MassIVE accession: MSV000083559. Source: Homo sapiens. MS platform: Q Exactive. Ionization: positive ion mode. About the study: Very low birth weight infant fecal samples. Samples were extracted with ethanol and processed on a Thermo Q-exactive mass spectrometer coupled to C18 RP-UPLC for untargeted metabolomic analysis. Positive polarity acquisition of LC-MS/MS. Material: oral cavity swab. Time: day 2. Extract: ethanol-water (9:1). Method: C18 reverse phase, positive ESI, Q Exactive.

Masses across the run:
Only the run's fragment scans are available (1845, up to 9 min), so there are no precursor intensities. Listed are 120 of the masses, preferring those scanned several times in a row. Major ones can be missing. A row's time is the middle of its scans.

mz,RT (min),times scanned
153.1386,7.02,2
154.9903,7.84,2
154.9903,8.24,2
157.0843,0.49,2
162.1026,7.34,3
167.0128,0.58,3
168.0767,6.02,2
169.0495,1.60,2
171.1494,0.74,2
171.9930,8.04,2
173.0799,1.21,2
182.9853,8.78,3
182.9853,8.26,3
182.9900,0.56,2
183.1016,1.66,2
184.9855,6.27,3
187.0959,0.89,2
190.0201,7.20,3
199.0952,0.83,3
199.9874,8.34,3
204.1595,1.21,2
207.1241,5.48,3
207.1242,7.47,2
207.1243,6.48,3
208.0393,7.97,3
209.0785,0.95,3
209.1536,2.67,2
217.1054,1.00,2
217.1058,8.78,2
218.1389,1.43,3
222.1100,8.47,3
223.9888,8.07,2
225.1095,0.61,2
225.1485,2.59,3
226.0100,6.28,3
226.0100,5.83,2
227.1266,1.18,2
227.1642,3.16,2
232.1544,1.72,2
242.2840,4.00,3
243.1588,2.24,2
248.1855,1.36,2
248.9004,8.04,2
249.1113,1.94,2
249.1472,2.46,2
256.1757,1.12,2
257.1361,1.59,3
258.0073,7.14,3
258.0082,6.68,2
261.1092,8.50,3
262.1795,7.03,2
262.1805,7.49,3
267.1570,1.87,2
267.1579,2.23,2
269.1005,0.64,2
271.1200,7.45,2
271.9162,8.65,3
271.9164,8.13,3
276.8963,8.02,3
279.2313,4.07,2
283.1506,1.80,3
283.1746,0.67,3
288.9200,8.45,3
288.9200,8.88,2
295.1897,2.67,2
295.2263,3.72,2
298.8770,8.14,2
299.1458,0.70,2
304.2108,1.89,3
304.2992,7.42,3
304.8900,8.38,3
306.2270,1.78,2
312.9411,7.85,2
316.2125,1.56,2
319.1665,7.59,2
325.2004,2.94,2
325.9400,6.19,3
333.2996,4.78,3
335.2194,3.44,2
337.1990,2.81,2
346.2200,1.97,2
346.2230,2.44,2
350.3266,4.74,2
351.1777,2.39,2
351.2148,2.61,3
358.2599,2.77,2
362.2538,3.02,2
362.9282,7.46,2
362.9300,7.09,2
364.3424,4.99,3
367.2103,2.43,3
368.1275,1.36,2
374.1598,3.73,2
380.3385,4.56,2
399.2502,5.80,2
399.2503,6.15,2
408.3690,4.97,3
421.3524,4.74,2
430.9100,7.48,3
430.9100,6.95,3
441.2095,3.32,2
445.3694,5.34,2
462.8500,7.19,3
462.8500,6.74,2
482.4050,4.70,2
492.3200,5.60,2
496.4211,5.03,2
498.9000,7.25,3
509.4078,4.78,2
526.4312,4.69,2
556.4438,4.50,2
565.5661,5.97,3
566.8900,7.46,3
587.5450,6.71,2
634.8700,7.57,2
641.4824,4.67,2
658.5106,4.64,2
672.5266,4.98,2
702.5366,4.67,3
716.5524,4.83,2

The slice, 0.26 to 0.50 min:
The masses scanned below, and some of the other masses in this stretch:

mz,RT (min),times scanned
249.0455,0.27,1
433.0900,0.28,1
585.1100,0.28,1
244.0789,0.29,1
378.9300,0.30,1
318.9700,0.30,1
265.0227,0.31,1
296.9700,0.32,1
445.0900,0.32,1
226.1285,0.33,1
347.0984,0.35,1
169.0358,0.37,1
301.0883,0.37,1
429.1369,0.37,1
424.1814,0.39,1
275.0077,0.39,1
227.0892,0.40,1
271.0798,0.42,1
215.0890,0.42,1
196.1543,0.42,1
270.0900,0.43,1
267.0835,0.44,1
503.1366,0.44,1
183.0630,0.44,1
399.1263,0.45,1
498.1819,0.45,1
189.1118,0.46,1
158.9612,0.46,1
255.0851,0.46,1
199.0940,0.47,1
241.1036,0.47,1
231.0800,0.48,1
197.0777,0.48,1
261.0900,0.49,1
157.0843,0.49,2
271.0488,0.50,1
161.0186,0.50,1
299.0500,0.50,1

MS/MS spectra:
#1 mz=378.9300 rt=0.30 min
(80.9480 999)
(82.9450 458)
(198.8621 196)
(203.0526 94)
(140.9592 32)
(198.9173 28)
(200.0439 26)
Reads as inorganic or metal-containing ion. Estimated probability 0.80.

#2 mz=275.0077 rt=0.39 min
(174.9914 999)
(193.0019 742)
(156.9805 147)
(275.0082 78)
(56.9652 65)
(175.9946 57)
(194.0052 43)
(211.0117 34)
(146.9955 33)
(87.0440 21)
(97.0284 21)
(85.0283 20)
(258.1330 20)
Reads as metal adduct ion. Estimated probability 0.89.

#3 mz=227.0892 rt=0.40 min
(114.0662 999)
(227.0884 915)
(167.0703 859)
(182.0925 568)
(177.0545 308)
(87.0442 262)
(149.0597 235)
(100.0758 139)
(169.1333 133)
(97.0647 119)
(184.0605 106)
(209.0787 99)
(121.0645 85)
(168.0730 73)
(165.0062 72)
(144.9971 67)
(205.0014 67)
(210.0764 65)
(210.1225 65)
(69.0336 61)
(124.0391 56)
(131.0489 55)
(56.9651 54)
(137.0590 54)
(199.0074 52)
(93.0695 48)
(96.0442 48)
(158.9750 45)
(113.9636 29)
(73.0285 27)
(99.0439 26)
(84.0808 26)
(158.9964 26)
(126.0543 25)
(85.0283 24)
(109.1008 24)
Best ion formula, uncertain: C9H16NaO5+. This ion alone may not settle the call.

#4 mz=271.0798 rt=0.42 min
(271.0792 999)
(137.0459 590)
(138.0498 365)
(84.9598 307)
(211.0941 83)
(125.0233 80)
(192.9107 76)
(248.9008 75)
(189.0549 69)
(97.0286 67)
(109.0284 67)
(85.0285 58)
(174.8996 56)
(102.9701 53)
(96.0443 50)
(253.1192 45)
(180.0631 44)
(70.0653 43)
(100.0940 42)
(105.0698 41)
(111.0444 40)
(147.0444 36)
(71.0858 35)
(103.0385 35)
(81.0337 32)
Small ions: 137.0459 C5H5N4O+, 125.0233 C6H5O3+, 111.0444 C6H7O2+, 109.0284 C6H5O2+, 105.0698 C8H9+, 103.0385 C4H7O3+, 97.0286 C5H5O2+, 85.0285 C4H5O2+, 81.0337 C5H5O+, 71.0858 C5H11+, 70.0653 C4H8N+. No formula scored well. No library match.

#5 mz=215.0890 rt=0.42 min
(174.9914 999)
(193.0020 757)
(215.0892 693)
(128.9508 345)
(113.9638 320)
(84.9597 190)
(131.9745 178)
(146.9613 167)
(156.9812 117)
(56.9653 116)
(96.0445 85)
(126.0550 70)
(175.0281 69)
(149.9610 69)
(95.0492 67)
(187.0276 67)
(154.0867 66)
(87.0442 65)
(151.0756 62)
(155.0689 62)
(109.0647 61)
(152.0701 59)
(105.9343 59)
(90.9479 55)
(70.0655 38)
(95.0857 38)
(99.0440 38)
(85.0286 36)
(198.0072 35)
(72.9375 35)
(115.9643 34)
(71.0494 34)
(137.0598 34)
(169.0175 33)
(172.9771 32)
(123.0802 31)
Best ion formula, uncertain: C8H16NaO5+. This spectrum alone may not be enough to confirm it. Some main peaks are unassigned, so the spectrum may be mixed.

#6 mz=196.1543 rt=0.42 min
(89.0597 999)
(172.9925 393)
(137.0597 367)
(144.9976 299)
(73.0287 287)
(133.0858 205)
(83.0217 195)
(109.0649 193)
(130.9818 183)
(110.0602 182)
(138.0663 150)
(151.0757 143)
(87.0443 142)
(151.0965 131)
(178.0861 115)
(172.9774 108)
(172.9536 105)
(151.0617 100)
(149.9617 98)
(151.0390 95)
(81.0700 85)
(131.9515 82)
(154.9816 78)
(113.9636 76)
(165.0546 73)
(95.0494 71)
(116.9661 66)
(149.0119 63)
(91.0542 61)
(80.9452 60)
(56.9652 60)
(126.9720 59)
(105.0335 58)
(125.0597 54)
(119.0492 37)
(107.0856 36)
Best ion formula, uncertain: C8H22NO4+.

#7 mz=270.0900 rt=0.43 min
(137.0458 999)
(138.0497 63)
Tentatively Inosine, O=c1nc[nH]c2c1ncn2C1OC(CO)C(O)C1O (C10H12N4O5, [M+H]+). What was isolated is the M+1 isotope of that ion. Estimated probability 0.61.

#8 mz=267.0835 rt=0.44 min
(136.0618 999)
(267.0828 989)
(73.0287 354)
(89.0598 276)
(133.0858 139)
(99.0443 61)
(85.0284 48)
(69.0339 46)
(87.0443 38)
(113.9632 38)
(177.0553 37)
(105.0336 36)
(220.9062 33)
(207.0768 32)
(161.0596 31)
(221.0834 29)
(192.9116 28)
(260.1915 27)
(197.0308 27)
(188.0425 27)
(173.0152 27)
Best ion formula, uncertain: C11H16NaO6+. May be an in-source fragment.

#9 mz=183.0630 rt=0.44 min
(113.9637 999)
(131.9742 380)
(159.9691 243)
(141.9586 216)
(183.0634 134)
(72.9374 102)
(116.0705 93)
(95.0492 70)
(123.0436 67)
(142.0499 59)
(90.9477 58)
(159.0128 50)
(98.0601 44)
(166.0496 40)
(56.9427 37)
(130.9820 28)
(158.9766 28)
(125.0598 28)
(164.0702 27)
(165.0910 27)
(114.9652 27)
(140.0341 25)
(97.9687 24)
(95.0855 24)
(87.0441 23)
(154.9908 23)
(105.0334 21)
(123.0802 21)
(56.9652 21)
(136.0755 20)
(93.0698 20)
The ion is C7H12NaO4+. This ion alone may not settle the call. Some main peaks are unassigned, so the spectrum may be mixed.

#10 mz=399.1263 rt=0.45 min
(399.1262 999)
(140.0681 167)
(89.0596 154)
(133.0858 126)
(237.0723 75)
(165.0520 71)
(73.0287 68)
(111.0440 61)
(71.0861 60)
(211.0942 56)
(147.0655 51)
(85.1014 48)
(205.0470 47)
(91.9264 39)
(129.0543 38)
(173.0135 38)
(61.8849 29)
Best ion formula, uncertain: C16H24NaO10+. Estimated probability 0.51.
Peaks:
71.0861 C5H11+
73.0287 C3H5O2+
85.1014 C6H13+
89.0596 C4H9O2+
111.0440 C6H7O2+
129.0543 C6H9O3+
133.0858 C6H13O3+
147.0655 C6H11O4+
165.0520 C7H10NaO3+
205.0470 C9H10NaO4+
211.0942 C9H16NaO4+
237.0723 C10H14NaO5+
399.1262 C16H24NaO10+ (precursor)

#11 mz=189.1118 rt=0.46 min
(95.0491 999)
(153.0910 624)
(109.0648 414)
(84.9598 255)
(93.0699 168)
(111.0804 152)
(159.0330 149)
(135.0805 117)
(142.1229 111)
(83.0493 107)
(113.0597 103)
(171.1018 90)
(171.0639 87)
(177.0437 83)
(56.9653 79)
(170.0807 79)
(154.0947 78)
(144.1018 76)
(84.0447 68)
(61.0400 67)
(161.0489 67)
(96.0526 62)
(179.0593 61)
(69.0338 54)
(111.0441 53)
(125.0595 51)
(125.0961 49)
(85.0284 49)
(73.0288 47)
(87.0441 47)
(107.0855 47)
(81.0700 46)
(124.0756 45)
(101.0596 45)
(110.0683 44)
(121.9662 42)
Ion C9H17O4+, likely [M+H]+ of C9H16O4; structure open. Estimated probability 0.80.
Peaks:
69.0338 C4H5O+
73.0288 C3H5O2+
81.0700 C6H9+
83.0493 C5H7O+
85.0284 C4H5O2+
87.0441 C4H7O2+
93.0699 C7H9+
95.0491 C6H7O+
101.0596 C5H9O2+
107.0855 C8H11+
109.0648 C7H9O+
111.0441 C6H7O2+
111.0804 C7H11O+
113.0597 C6H9O2+
125.0595 C7H9O2+
125.0961 C8H13O+
135.0805 C9H11O+
153.0910 C9H13O2+
171.1018 C9H15O3+

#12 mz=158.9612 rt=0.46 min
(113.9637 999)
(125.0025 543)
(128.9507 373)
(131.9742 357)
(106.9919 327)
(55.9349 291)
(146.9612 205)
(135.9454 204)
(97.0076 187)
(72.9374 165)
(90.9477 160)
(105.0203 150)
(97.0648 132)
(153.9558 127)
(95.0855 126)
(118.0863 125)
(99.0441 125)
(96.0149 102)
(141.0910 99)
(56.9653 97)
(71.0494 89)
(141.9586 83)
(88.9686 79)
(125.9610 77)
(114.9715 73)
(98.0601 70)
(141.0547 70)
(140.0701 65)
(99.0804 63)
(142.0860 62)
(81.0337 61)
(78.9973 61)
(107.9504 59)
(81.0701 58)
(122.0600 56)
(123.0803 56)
Reads as inorganic or metal-containing ion. Estimated probability 0.80.

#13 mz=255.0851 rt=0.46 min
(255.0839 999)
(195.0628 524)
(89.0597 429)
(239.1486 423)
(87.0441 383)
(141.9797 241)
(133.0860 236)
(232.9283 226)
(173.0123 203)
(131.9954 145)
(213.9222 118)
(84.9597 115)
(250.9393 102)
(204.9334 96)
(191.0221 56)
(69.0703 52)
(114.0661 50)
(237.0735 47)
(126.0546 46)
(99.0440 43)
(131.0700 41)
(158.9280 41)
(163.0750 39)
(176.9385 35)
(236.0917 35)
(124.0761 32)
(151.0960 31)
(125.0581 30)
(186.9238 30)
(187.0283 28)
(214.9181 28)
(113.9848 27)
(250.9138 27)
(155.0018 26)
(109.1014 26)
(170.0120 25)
Small ions: 133.0860 C6H13O3+, 124.0761 C7H10NO+, 114.0661 C4H8N3O+, 99.0440 C5H7O2+, 89.0597 C4H9O2+, 87.0441 C4H7O2+, 69.0703 C5H9+. Often a marker: 133.0860 (polyethylene glycol unit), 89.0597 (polyethylene glycol unit); isomers are possible. No formula scored well. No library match.

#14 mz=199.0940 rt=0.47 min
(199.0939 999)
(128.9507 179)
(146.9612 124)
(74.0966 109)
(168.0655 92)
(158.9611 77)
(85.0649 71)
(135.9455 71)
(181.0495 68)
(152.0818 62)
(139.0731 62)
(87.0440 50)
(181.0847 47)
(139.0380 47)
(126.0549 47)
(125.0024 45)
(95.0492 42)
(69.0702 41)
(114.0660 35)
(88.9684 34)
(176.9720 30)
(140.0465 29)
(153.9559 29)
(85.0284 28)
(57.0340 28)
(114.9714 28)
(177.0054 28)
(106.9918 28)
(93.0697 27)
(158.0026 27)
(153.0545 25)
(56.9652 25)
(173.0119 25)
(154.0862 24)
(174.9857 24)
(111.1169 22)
Ion C8H16NaO4+, likely [M+Na]+ of C8H16O4; structure open.

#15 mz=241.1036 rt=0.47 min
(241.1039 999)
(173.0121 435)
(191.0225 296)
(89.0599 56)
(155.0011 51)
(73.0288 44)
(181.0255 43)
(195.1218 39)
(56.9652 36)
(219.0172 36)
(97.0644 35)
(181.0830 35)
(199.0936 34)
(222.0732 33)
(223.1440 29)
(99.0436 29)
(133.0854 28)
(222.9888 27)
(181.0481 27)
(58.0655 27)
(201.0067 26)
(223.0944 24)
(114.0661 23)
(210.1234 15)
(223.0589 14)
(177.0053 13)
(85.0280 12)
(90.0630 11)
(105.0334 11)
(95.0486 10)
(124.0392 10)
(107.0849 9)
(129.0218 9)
Small ions: 114.0661 C4H8N3O+, 89.0599 C4H9O2+, 73.0288 C3H5O2+. No formula scored well. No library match.

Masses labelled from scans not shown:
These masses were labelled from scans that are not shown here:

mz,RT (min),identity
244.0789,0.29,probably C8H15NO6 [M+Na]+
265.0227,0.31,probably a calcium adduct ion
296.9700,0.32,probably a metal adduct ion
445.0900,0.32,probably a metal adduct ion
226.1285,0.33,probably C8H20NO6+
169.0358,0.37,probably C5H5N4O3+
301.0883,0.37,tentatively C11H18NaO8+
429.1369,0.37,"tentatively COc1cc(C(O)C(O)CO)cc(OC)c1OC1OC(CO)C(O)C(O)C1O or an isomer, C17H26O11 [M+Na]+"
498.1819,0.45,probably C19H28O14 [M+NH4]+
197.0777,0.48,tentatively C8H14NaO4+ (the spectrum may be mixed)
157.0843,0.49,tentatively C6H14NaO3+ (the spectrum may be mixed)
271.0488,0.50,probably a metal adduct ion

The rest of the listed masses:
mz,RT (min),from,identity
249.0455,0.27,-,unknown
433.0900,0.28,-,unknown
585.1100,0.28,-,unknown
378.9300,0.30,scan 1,probably an inorganic or metal-containing ion
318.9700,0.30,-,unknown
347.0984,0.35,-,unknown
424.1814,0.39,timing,probably [M+NH4]+ of the molecule that gives 429.1369 (C17H26O11)
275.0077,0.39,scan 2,probably a metal adduct ion
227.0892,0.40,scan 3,tentatively C9H16NaO5+
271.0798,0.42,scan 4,unknown
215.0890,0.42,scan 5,tentatively C8H16NaO5+ (the spectrum may be mixed)
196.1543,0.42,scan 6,tentatively C8H22NO4+
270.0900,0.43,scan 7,perhaps an isotope peak of C10H13N4O5+
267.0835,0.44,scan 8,tentatively C11H16NaO6+
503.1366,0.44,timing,probably [M+Na]+ of the molecule that gives 498.1819 (C19H28O14)
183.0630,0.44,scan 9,probably C7H12NaO4+ (the spectrum may be mixed)
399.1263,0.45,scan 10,tentatively C16H24NaO10+
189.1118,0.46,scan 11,probably C9H16O4 [M+H]+
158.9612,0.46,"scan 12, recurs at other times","probably an inorganic or metal-containing ion (perhaps background, or a peak's tail)"
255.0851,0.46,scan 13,unknown
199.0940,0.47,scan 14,probably C8H16O4 [M+Na]+
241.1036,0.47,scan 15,unknown
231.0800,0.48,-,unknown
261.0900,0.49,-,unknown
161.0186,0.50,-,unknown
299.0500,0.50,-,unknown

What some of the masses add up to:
- At 0.37 min, 2 masses probably come from one molecule, tentatively COc1cc(C(O)C(O)CO)cc(OC)c1OC1OC(CO)C(O)C(O)C1O or an isomer (C17H26O11): 429.1369 [M+Na]+ and 424.1814 [M+NH4]+.
- At 0.45 min, 2 masses probably come from one molecule, C19H28O14: 498.1819 [M+NH4]+ and 503.1366 [M+Na]+.